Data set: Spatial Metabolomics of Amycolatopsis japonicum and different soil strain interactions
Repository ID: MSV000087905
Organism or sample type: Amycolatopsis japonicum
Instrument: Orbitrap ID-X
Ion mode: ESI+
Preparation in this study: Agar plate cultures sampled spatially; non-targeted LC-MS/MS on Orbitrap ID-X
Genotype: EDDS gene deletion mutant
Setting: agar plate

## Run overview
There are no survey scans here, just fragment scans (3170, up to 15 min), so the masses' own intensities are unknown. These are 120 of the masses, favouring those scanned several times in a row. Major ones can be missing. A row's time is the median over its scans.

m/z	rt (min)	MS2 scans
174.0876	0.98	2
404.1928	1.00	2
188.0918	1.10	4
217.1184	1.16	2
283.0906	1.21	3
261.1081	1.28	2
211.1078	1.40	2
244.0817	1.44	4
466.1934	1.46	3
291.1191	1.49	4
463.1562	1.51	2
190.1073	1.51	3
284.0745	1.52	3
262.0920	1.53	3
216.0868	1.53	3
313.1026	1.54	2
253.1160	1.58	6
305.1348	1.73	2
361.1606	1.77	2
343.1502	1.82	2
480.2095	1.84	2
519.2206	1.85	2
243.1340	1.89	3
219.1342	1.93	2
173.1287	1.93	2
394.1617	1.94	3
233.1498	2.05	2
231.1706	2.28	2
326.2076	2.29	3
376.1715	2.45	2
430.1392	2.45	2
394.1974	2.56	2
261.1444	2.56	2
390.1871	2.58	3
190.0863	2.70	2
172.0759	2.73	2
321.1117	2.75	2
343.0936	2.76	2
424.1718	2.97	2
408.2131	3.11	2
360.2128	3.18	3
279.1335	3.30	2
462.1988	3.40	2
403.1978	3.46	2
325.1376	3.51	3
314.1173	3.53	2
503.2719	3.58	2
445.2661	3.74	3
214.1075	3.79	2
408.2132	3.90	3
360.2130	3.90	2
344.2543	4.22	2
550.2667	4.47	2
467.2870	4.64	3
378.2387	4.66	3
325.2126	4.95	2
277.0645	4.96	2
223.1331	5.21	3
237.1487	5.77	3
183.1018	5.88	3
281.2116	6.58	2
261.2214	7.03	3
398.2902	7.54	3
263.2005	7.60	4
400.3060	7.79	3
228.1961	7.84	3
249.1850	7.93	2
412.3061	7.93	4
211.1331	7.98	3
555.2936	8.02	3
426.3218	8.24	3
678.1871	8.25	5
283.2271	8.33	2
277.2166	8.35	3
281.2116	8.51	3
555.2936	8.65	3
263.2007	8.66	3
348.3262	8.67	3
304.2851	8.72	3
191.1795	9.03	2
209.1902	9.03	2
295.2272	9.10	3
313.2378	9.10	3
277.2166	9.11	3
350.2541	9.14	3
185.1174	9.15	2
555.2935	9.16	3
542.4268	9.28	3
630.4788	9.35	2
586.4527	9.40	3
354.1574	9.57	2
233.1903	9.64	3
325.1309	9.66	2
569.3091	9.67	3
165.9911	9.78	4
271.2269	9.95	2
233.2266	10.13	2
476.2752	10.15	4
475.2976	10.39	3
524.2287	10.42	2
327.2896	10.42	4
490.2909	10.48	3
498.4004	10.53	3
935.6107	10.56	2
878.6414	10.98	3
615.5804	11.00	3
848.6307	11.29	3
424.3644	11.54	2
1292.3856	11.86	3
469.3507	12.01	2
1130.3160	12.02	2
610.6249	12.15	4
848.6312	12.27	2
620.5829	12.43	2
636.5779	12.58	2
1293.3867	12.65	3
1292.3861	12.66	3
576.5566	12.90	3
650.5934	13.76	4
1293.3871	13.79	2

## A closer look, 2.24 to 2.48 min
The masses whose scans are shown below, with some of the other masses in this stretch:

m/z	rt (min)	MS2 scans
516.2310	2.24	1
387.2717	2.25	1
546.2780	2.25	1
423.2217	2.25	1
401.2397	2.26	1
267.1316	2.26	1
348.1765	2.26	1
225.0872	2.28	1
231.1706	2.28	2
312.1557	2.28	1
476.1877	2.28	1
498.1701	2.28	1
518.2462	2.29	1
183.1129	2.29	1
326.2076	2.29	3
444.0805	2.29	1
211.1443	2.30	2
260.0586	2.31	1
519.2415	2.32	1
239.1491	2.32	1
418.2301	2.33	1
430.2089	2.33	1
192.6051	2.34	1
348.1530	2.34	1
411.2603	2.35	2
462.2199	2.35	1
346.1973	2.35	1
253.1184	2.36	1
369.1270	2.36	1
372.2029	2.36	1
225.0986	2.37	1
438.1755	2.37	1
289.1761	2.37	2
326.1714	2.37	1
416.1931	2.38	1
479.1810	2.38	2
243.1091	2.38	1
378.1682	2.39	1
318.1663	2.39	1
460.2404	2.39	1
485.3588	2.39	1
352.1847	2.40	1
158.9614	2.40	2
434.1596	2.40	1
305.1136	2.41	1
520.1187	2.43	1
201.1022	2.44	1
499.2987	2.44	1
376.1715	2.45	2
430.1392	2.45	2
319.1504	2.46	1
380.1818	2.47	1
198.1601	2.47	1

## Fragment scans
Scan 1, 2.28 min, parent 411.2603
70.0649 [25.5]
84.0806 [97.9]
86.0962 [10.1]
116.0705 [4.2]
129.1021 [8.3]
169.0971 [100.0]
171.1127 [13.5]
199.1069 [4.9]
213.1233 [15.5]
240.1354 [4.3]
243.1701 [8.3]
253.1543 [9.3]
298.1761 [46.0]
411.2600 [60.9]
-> Ion formula C20H35N4O5+; adduct and structure open.
Peak formulas, by exact mass:
  70.0649 C4H8N+
  84.0806 C5H10N+
  86.0962 C5H12N+
  116.0705 C5H10NO2+
  129.1021 C6H13N2O+
  169.0971 C8H13N2O2+
  171.1127 C8H15N2O2+
  199.1069 C9H15N2O3+
  213.1233 C10H17N2O3+
  243.1701 C12H23N2O3+
  253.1543 C13H21N2O3+
  298.1761 C14H24N3O4+
  411.2600 C20H35N4O5+ (precursor)

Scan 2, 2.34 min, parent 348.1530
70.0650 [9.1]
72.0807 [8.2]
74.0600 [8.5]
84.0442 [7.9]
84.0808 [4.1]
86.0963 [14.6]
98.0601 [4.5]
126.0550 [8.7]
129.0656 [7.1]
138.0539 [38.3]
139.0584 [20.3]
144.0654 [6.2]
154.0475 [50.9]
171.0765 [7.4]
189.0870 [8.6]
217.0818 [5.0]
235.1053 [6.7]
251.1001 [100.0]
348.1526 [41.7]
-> Ion C15H23N3NaO5+, likely [M+Na]+ of C15H23N3O5; structure open.
Chance of each structure for C15H23N3O5 [M+Na]+:
  O=C(O)C1CCCN1C(=O)C1CCCN1C(=O)C1CC(O)CN1 0.17
  CC(=O)NC(C)C(=O)N1CCCC1C(=O)N1CCCC1C(=O)O (in silico) 0.05
  none of these 0.78
Peak formulas, by exact mass:
  70.0650 C4H8N+
  72.0807 C4H10N+
  74.0600 C3H8NO+
  84.0442 C4H6NO+
  84.0808 C5H10N+
  86.0963 C5H12N+
  98.0601 C5H8NO+
  126.0550 C6H8NO2+
  129.0656 C5H9N2O2+
  138.0539 C7H8NO2+
  144.0654 C6H10NO3+
  154.0475 C5H9NNaO3+
  171.0765 C7H11N2O3+
  189.0870 C7H13N2O4+
  217.0818 C8H13N2O5+
  235.1053 C10H16N2NaO3+
  251.1001 C10H16N2NaO4+ (C5H7NO lost)
  348.1526 C15H23N3NaO5+ (precursor)

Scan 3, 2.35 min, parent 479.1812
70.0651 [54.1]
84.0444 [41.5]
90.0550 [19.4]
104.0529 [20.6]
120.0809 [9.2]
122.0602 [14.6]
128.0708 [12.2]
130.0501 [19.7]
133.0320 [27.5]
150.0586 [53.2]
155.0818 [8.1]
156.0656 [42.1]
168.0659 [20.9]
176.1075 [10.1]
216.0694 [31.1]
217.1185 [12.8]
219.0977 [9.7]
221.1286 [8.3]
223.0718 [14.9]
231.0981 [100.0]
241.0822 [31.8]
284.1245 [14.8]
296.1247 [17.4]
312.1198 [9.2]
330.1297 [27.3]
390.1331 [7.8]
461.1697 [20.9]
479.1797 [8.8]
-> Ion C18H31N4O9S+, likely [M+H]+ of C18H30N4O9S; structure open. Likely class: Carboxylic acids and derivatives.
Chance of each structure for C18H30N4O9S [M+H]+:
  CSCCC(NC(=O)CCC(NC(=O)C(N)CCC(=O)NC(C)C(=O)O)C(=O)O)C(=O)O (in silico) 0.08
  CSCCC(NC(=O)CCC(N)C(=O)NC(CCC(=O)NC(C)C(=O)O)C(=O)O)C(=O)O (in silico) 0.05
  none of these 0.87
Peak formulas, by exact mass:
  70.0651 C4H8N+
  84.0444 C4H6NO+
  90.0550 C3H8NO2+
  104.0529 C4H10NS+
  120.0809 C8H10N+
  122.0602 C7H8NO+
  128.0708 C6H10NO2+
  130.0501 C5H8NO3+
  133.0320 C5H9O2S+
  150.0586 C5H12NO2S+
  155.0818 C7H11N2O2+
  156.0656 C7H10NO3+
  168.0659 C8H10NO3+
  176.1075 C11H14NO+
  216.0694 C9H14NO3S+
  217.1185 C9H17N2O4+
  219.0977 C8H15N2O5+
  221.1286 C12H17N2O2+
  223.0718 C10H11N2O4+
  231.0981 C9H15N2O5+
  241.0822 C10H13N2O5+
  284.1245 C12H18N3O5+
  296.1247 C13H18N3O5+
  330.1297 C13H20N3O7+
  390.1331 C15H24N3O7S+ (C3H7NO2 lost)
  461.1697 C18H29N4O8S+ (H2O lost)
  479.1797 C18H31N4O9S+ (precursor)

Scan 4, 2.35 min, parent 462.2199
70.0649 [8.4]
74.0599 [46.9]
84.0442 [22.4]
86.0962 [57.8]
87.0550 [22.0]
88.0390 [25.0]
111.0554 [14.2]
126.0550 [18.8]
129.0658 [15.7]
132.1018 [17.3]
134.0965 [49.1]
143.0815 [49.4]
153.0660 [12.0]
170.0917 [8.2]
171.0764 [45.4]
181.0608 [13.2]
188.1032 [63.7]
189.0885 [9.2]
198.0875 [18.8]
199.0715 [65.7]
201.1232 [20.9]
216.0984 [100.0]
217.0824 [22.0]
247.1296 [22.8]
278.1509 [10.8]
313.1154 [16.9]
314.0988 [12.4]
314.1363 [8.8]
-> Ion C18H32N5O9+, likely [M+H]+ of C18H31N5O9; structure open.
Peak formulas, by exact mass:
  70.0649 C4H8N+
  74.0599 C3H8NO+
  84.0442 C4H6NO+
  86.0962 C5H12N+
  87.0550 C3H7N2O+
  88.0390 C3H6NO2+
  111.0554 C5H7N2O+
  126.0550 C6H8NO2+
  129.0658 C5H9N2O2+
  132.1018 C6H14NO2+
  134.0965 C9H12N+
  143.0815 C6H11N2O2+
  153.0660 C7H9N2O2+
  170.0917 C7H12N3O2+
  171.0764 C7H11N2O3+
  181.0608 C8H9N2O3+
  188.1032 C7H14N3O3+
  198.0875 C8H12N3O3+
  199.0715 C8H11N2O4+
  201.1232 C9H17N2O3+
  216.0984 C8H14N3O4+
  217.0824 C8H13N2O5+
  314.0988 C12H16N3O7+

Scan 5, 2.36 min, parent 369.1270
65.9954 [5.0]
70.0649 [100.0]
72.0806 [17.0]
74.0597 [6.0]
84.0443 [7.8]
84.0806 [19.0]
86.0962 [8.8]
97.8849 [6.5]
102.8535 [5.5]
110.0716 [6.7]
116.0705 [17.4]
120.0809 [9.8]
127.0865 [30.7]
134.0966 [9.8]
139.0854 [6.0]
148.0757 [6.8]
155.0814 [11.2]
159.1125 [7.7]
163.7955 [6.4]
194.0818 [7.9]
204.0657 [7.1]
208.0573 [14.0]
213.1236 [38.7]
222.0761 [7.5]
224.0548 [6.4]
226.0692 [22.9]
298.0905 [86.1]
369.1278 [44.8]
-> Ion C14H22N2NaO8+, likely [M+Na]+ of C14H22N2O8; structure open.
Chance of each structure for C14H22N2O8 [M+Na]+:
  (anNAM)-A, CC(=O)NC1C2OCC(O2)C(O)C1OC(C)C(=O)NC(C)C(=O)O (in silico) 0.17
  none of these 0.83
Peak formulas, by exact mass:
  65.9954 CHNNaO+
  70.0649 C4H8N+
  72.0806 C4H10N+
  74.0597 C3H8NO+
  84.0443 C4H6NO+
  84.0806 C5H10N+
  86.0962 C5H12N+
  116.0705 C5H10NO2+
  120.0809 C8H10N+
  127.0865 C6H11N2O+
  134.0966 C9H12N+
  148.0757 C9H10NO+
  155.0814 C7H11N2O2+
  159.1125 C7H15N2O2+
  194.0818 C10H12NO3+
  204.0657 C11H10NO3+
  208.0573 C8H11NNaO4+
  213.1236 C10H17N2O3+
  222.0761 C11H12NO4+
  224.0548 C10H10NO5+
  226.0692 C8H13NNaO5+
  298.0905 C11H17NNaO7+ (C3H5NO lost)
  369.1278 C14H22N2NaO8+ (precursor)

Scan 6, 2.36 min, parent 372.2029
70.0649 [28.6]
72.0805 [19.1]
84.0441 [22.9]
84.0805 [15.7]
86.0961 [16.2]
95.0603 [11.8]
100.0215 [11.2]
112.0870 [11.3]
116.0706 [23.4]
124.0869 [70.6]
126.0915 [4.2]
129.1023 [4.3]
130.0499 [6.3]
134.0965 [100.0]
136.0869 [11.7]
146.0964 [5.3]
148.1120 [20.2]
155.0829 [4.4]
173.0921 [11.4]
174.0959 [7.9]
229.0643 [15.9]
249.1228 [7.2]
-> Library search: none. Tentative formulas, best first: C19H26N5O3+, score 0.49. Fragments with one fitting formula: 173.0921 C7H13N2O3+, 148.1120 C10H14N+, 146.0964 C10H12N+, 136.0869 C7H10N3+, 134.0965 C9H12N+, 130.0499 C5H8NO3+, 124.0869 C6H10N3+, 116.0706 C5H10NO2+, 112.0870 C5H10N3+, 95.0603 C5H7N2+, 86.0961 C5H12N+, 84.0805 C5H10N+, 84.0441 C4H6NO+, 72.0805 C4H10N+, 70.0649 C4H8N+.

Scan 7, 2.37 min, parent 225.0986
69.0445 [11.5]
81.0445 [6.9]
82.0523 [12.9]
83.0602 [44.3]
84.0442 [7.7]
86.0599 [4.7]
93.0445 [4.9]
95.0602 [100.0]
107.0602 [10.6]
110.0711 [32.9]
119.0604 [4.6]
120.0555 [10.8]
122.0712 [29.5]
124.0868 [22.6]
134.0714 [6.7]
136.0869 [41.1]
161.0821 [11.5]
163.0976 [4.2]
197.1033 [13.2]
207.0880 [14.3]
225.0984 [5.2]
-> Ion C9H13N4O3+, likely [M+H]+ of C9H12N4O3; structure open. Likely class: Carboxylic acids and derivatives.
Peak formulas, by exact mass:
  69.0445 C3H5N2+
  81.0445 C4H5N2+
  83.0602 C4H7N2+
  84.0442 C4H6NO+
  86.0599 C4H8NO+
  93.0445 C5H5N2+
  95.0602 C5H7N2+
  107.0602 C6H7N2+
  110.0711 C5H8N3+
  119.0604 C7H7N2+
  120.0555 C6H6N3+
  122.0712 C6H8N3+
  124.0868 C6H10N3+
  134.0714 C7H8N3+ (C2H5NO3 lost)
  136.0869 C7H10N3+ (C2H3NO3 lost)
  161.0821 C8H9N4+ (CH2O2 + H2O lost)
  163.0976 C8H11N4+ (CH2O3 lost)
  197.1033 C8H13N4O2+ (CO lost)
  207.0880 C9H11N4O2+ (H2O lost)
  225.0984 C9H13N4O3+ (precursor)

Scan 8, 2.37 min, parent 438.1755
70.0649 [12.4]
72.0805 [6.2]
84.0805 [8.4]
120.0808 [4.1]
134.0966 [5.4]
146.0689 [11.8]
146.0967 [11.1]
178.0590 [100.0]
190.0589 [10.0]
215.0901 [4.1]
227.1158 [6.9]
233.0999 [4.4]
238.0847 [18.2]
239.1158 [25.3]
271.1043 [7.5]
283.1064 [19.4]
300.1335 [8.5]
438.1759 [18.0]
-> Tentative composition C20H25N5NaO5+. Likely class: Carboxylic acids and derivatives. Another ion of the same compound would help confirm this.
Peak formulas, by exact mass:
  70.0649 C4H8N+
  72.0805 C4H10N+
  84.0805 C5H10N+
  120.0808 C8H10N+
  134.0966 C9H12N+
  146.0689 C6H9N3Na+
  146.0967 C10H12N+
  178.0590 C6H9N3NaO2+
  190.0589 C7H9N3NaO2+
  215.0901 C9H12N4NaO+
  227.1158 C12H16N2NaO+
  233.0999 C9H14N4NaO2+
  238.0847 C13H10N4O+•
  239.1158 C13H16N2NaO+
  300.1335 C16H18N3O3+
  438.1759 C20H25N5NaO5+ (precursor)

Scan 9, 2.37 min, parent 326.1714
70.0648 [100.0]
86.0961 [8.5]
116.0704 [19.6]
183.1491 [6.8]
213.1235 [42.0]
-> Comes out with scan 2, and the two masses fit one molecule, C15H23N3O5, as [M+Na]+ there and [M+H]+ here. So this ion is probably C15H24N3O5+.
Peak formulas, by exact mass:
  70.0648 C4H8N+
  86.0961 C5H12N+
  116.0704 C5H10NO2+
  183.1491 C10H19N2O+
  213.1235 C10H17N2O3+

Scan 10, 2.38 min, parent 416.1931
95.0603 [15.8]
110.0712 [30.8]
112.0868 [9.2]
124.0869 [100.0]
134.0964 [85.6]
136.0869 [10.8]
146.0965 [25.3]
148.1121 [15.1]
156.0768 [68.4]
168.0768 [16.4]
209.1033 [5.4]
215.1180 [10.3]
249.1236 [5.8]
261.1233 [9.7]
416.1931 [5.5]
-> Ion C20H26N5O5+, likely [M+H]+ of C20H25N5O5; structure open. Likely class: Carboxylic acids and derivatives.
Peak formulas, by exact mass:
  95.0603 C5H7N2+
  110.0712 C5H8N3+
  112.0868 C5H10N3+
  124.0869 C6H10N3+
  134.0964 C9H12N+
  136.0869 C7H10N3+
  146.0965 C10H12N+
  148.1121 C10H14N+
  156.0768 C6H10N3O2+
  168.0768 C7H10N3O2+
  209.1033 C9H13N4O2+
  215.1180 C13H15N2O+
  249.1236 C13H17N2O3+
  261.1233 C14H17N2O3+
  416.1931 C20H26N5O5+ (precursor)

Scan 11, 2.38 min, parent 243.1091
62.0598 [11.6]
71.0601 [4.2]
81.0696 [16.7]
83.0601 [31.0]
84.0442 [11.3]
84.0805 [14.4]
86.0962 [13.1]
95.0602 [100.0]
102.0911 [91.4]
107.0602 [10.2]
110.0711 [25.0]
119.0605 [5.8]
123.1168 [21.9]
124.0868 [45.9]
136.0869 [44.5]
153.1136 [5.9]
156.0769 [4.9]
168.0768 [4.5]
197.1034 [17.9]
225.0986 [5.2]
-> Ion formula C9H15N4O4+; adduct and structure open. Likely class: Carboxylic acids and derivatives.
Peak formulas, by exact mass:
  62.0598 C2H8NO+
  71.0601 C3H7N2+
  81.0696 C6H9+
  83.0601 C4H7N2+
  84.0442 C4H6NO+
  84.0805 C5H10N+
  86.0962 C5H12N+
  95.0602 C5H7N2+
  102.0911 C5H12NO+
  107.0602 C6H7N2+
  110.0711 C5H8N3+
  119.0605 C7H7N2+
  124.0868 C6H10N3+
  136.0869 C7H10N3+
  153.1136 C7H13N4+ (C2H2O4 lost)
  156.0769 C6H10N3O2+ (C3H5NO2 lost)
  168.0768 C7H10N3O2+ (C2H5NO2 lost)
  197.1034 C8H13N4O2+ (CH2O2 lost)
  225.0986 C9H13N4O3+ (H2O lost)

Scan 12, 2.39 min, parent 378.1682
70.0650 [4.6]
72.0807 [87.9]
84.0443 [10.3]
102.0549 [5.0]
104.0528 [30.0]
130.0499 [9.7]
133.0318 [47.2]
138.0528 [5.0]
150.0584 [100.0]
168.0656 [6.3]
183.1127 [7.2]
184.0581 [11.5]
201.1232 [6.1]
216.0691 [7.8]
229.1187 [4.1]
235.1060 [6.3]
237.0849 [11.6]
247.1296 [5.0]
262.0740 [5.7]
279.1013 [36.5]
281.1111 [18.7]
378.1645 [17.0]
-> Ion C15H28N3O6S+, likely [M+H]+ of C15H27N3O6S; structure open. Likely class: Carboxylic acids and derivatives.
Chance of each structure for C15H27N3O6S [M+H]+:
  CSCCC(NC(=O)CCC(NC(=O)C(N)C(C)C)C(=O)O)C(=O)O (in silico) 0.22
  none of these 0.78
Peak formulas, by exact mass:
  70.0650 C4H8N+
  72.0807 C4H10N+
  84.0443 C4H6NO+
  102.0549 C4H8NO2+
  104.0528 C4H10NS+
  130.0499 C5H8NO3+
  133.0318 C5H9O2S+
  150.0584 C5H12NO2S+
  168.0656 C8H10NO3+
  183.1127 C9H15N2O2+
  201.1232 C9H17N2O3+
  216.0691 C9H14NO3S+
  229.1187 C10H17N2O4+
  247.1296 C10H19N2O5+
  262.0740 C10H16NO5S+
  279.1013 C10H19N2O5S+ (C5H9NO lost)
  378.1645 C15H28N3O6S+ (precursor)

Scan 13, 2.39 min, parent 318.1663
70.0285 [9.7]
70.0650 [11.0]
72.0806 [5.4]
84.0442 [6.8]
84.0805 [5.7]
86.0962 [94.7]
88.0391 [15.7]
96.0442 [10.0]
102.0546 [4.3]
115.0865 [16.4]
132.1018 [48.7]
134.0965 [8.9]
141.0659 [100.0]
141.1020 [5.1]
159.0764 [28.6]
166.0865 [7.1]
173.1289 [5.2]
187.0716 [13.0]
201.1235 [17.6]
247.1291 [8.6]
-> Ion C13H24N3O6+, likely [M+H]+ of C13H23N3O6; structure open.
Peak formulas, by exact mass:
  70.0285 C3H4NO+
  70.0650 C4H8N+
  72.0806 C4H10N+
  84.0442 C4H6NO+
  84.0805 C5H10N+
  86.0962 C5H12N+
  88.0391 C3H6NO2+
  96.0442 C5H6NO+
  102.0546 C4H8NO2+
  115.0865 C5H11N2O+
  132.1018 C6H14NO2+
  134.0965 C9H12N+
  141.0659 C6H9N2O2+
  141.1020 C7H13N2O+
  159.0764 C6H11N2O3+
  166.0865 C9H12NO2+
  173.1289 C8H17N2O2+
  187.0716 C7H11N2O4+
  201.1235 C9H17N2O3+
  247.1291 C10H19N2O5+ (C3H5NO lost)

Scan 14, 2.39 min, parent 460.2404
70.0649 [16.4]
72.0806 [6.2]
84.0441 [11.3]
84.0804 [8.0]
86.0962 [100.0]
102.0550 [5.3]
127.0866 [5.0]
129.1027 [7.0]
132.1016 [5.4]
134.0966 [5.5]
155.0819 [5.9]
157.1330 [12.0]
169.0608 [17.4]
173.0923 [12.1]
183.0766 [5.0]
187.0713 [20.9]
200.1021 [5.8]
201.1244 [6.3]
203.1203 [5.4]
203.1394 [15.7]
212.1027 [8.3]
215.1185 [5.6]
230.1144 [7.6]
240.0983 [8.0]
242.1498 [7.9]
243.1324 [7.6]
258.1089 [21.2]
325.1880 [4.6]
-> Tentative composition C19H34N5O8+. The call may need more than this one scan.
Peak formulas, by exact mass:
  70.0649 C4H8N+
  72.0806 C4H10N+
  84.0441 C4H6NO+
  84.0804 C5H10N+
  86.0962 C5H12N+
  102.0550 C4H8NO2+
  127.0866 C6H11N2O+
  129.1027 C6H13N2O+
  132.1016 C6H14NO2+
  134.0966 C9H12N+
  155.0819 C7H11N2O2+
  157.1330 C8H17N2O+
  169.0608 C7H9N2O3+
  173.0923 C7H13N2O3+
  183.0766 C8H11N2O3+
  187.0713 C7H11N2O4+
  200.1021 C8H14N3O3+
  203.1394 C9H19N2O3+
  212.1027 C9H14N3O3+
  215.1185 C13H15N2O+
  240.0983 C10H14N3O4+
  242.1498 C11H20N3O3+
  258.1089 C10H16N3O5+

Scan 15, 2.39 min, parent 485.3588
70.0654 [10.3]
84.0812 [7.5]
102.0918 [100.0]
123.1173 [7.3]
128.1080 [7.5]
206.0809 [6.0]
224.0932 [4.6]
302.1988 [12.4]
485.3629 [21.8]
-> [M+H]+ of C26H48N2O6, probably CC1(C)CC(OC(=O)CCC(=O)OC2CC(C)(C)N(CCO)C(C)(C)C2)CC(C)(C)N1CCO. Likely class: Piperidines.
Chance of each structure for C26H48N2O6 [M+H]+:
  CC1(C)CC(OC(=O)CCC(=O)OC2CC(C)(C)N(CCO)C(C)(C)C2)CC(C)(C)N1CCO 0.71
  CCON1C(C)(C)CC(OC(=O)CCC(=O)OC2CC(C)(C)N(OCC)C(C)(C)C2)CC1(C)C 0.04
  none of these 0.25
Peak formulas, by exact mass:
  70.0654 C4H8N+
  84.0812 C5H10N+ tetrahydropyridinium (piperidine type)
  102.0918 C5H12NO+
  123.1173 C9H15+
  206.0809 C11H12NO3+
  485.3629 C26H49N2O6+ (precursor)

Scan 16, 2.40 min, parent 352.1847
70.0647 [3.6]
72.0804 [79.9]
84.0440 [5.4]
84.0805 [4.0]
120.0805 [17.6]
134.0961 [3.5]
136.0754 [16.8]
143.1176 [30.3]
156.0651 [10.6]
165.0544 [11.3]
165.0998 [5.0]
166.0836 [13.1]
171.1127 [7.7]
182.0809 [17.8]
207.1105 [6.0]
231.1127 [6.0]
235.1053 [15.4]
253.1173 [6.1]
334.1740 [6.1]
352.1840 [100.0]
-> Ion C15H27N3NaO5+, likely [M+Na]+ of C15H27N3O5; structure open. Another ion of the same compound would help confirm this.
Peak formulas, by exact mass:
  70.0647 C4H8N+
  72.0804 C4H10N+
  84.0440 C4H6NO+
  84.0805 C5H10N+
  120.0805 C8H10N+
  134.0961 C9H12N+
  136.0754 C8H10NO+
  143.1176 C7H15N2O+
  156.0651 C7H10NO3+
  165.0544 C9H9O3+
  165.0998 C7H14N2NaO+
  166.0836 C7H13NNaO2+
  171.1127 C8H15N2O2+
  182.0809 C9H12NO3+
  207.1105 C9H16N2NaO2+
  231.1127 C13H15N2O2+
  235.1053 C10H16N2NaO3+
  253.1173 C12H17N2O4+
  334.1740 C15H25N3NaO4+ (H2O lost)
  352.1840 C15H27N3NaO5+ (precursor)

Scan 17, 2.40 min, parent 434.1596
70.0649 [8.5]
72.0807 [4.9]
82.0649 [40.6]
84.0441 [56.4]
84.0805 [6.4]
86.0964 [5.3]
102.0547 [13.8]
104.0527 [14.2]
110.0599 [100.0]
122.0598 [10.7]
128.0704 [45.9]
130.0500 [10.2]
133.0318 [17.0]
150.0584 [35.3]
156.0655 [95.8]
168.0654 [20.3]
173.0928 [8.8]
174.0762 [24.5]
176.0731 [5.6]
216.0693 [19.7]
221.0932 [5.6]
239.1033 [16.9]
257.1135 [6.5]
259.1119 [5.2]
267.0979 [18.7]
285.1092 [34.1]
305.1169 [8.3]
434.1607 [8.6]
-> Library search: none. Tentative formulas, best first: C17H28N3O8S+, score 0.42. Fragments with one fitting formula: 174.0762 C7H12NO4+, 168.0654 C8H10NO3+, 156.0655 C7H10NO3+, 130.0500 C5H8NO3+, 128.0704 C6H10NO2+, 122.0598 C7H8NO+, 110.0599 C6H8NO+, 102.0547 C4H8NO2+, 86.0964 C5H12N+, 84.0805 C5H10N+, 84.0441 C4H6NO+, 82.0649 C5H8N+, 70.0649 C4H8N+.

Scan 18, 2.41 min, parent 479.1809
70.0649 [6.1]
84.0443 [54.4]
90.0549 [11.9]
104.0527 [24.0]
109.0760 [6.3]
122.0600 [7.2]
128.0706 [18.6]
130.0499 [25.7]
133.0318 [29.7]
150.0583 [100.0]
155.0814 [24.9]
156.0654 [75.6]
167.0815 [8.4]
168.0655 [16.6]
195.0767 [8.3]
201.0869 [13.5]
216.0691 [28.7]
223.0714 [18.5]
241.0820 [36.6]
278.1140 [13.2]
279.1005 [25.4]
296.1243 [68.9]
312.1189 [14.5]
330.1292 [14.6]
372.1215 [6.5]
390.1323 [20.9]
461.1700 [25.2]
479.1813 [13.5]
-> Ion C18H31N4O9S+, likely [M+H]+ of C18H30N4O9S; structure open. Likely class: Carboxylic acids and derivatives.
Chance of each structure for C18H30N4O9S [M+H]+:
  CSCCC(NC(=O)CCC(NC(=O)C(N)CCC(=O)NC(C)C(=O)O)C(=O)O)C(=O)O (in silico) 0.08
  CSCCC(NC(=O)CCC(N)C(=O)NC(CCC(=O)NC(C)C(=O)O)C(=O)O)C(=O)O (in silico) 0.05
  none of these 0.87
Peak formulas, by exact mass:
  70.0649 C4H8N+
  84.0443 C4H6NO+
  90.0549 C3H8NO2+
  104.0527 C4H10NS+
  109.0760 C6H9N2+
  122.0600 C7H8NO+
  128.0706 C6H10NO2+
  130.0499 C5H8NO3+
  133.0318 C5H9O2S+
  150.0583 C5H12NO2S+
  155.0814 C7H11N2O2+
  156.0654 C7H10NO3+
  167.0815 C8H11N2O2+
  168.0655 C8H10NO3+
  195.0767 C9H11N2O3+
  201.0869 C8H13N2O4+
  216.0691 C9H14NO3S+
  223.0714 C10H11N2O4+
  241.0820 C10H13N2O5+
  278.1140 C13H16N3O4+
  279.1005 C10H19N2O5S+
  296.1243 C13H18N3O5+
  312.1189 C13H18N3O6+
  330.1292 C13H20N3O7+
  372.1215 C15H22N3O6S+
  390.1323 C15H24N3O7S+ (C3H7NO2 lost)
  461.1700 C18H29N4O8S+ (H2O lost)
  479.1813 C18H31N4O9S+ (precursor)

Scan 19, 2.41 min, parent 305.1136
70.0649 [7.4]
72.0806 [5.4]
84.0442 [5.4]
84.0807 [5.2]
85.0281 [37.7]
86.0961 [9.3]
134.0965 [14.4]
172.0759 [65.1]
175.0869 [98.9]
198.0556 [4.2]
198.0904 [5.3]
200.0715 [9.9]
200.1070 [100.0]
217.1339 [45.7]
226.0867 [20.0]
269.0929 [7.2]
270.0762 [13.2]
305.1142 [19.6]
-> Tentative composition C15H17N2O5+.
Peak formulas, by exact mass:
  70.0649 C4H8N+
  72.0806 C4H10N+
  84.0442 C4H6NO+
  84.0807 C5H10N+
  85.0281 C4H5O2+
  86.0961 C5H12N+
  134.0965 C9H12N+
  172.0759 C11H10NO+
  175.0869 C10H11N2O+
  198.0556 C12H8NO2+
  198.0904 C13H12NO+
  200.1070 C13H14NO+
  217.1339 C13H17N2O+ (C2O4 lost)
  226.0867 C14H12NO2+ (CH5NO3 lost)
  270.0762 C15H12NO4+ (H2O + NH3 lost)
  305.1142 C15H17N2O5+ (precursor)

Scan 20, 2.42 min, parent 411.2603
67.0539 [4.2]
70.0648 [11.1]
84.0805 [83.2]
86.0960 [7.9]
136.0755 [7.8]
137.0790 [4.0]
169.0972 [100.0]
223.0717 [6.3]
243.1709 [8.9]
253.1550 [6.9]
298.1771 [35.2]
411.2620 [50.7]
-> Ion formula C20H35N4O5+; adduct and structure open.
Peak formulas, by exact mass:
  67.0539 C5H7+
  70.0648 C4H8N+
  84.0805 C5H10N+
  86.0960 C5H12N+
  136.0755 C8H10NO+
  169.0972 C8H13N2O2+
  223.0717 C10H11N2O4+
  243.1709 C12H23N2O3+
  253.1550 C13H21N2O3+
  298.1771 C16H26O5+•
  411.2620 C20H35N4O5+ (precursor)

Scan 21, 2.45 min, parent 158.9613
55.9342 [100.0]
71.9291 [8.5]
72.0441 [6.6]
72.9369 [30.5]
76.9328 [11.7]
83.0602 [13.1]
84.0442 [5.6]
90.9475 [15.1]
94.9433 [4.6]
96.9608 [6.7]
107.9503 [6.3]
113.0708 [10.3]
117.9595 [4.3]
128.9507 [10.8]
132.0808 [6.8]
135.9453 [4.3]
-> Reads as salt cluster ion.

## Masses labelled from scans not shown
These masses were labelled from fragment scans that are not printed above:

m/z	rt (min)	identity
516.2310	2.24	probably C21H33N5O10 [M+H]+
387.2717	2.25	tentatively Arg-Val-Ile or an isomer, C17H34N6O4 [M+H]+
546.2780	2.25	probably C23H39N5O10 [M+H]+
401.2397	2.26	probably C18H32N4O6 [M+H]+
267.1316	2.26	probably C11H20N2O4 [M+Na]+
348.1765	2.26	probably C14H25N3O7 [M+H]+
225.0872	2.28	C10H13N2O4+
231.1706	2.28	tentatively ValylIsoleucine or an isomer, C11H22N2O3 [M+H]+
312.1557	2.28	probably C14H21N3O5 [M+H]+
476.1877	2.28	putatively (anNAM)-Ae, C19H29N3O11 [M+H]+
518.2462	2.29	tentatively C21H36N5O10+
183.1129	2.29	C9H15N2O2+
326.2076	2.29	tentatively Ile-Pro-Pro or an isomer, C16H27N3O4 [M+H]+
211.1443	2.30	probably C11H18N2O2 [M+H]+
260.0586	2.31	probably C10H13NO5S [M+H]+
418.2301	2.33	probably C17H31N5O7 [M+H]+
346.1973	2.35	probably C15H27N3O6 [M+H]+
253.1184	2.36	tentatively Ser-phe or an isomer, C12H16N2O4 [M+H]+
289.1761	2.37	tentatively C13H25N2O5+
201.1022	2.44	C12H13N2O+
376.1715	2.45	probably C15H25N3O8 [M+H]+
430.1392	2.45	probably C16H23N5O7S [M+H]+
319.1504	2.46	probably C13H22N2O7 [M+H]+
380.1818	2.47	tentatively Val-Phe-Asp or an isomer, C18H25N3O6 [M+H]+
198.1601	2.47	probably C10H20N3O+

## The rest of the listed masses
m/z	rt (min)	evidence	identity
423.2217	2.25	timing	probably [M+Na]+ of the molecule that gives 401.2397 (C18H32N4O6)
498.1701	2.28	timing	probably [M+Na]+ of the molecule that gives 476.1877 (putatively (anNAM)-Ae)
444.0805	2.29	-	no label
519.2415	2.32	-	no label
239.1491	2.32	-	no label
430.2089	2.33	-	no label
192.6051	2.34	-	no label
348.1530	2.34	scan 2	probably C15H23N3O5 [M+Na]+
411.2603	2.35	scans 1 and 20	C20H35N4O5+
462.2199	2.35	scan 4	probably C18H31N5O9 [M+H]+
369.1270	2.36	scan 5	probably C14H22N2O8 [M+Na]+
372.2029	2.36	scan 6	no label
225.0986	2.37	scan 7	probably C9H12N4O3 [M+H]+
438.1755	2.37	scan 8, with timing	probably [M+Na]+ of the molecule that gives 416.1931 (C20H25N5O5)
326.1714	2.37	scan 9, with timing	probably [M+H]+ of the molecule that gives 348.1530 (C15H23N3O5)
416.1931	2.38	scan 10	probably C20H25N5O5 [M+H]+
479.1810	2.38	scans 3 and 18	probably C18H30N4O9S [M+H]+
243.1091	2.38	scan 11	C9H15N4O4+
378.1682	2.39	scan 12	probably C15H27N3O6S [M+H]+
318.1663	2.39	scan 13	probably C13H23N3O6 [M+H]+
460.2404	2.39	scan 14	tentatively C19H34N5O8+
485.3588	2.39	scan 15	likely CC1(C)CC(OC(=O)CCC(=O)OC2CC(C)(C)N(CCO)C(C)(C)C2)CC(C)(C)N1CCO, C26H48N2O6 [M+H]+, usually a lab contaminant
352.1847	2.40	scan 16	probably C15H27N3O5 [M+Na]+
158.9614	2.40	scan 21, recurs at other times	probably a salt cluster ion (perhaps background, or a peak's tail)
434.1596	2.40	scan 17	no label
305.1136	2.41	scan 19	tentatively C15H17N2O5+
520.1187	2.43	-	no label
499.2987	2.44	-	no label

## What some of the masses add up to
- At 2.26 min, 2 masses probably come from one molecule, C18H32N4O6: 401.2397 [M+H]+ and 423.2217 [M+Na]+.
- At 2.28 min, 2 masses probably come from one molecule, putatively (anNAM)-Ae (C19H29N3O11): 476.1877 [M+H]+ and 498.1701 [M+Na]+.
- At 2.34 min, 2 masses probably come from one molecule, C15H23N3O5: 348.1530 [M+Na]+ and 326.1714 [M+H]+.
- At 2.38 min, 2 masses probably come from one molecule, C20H25N5O5: 416.1931 [M+H]+ and 438.1755 [M+Na]+.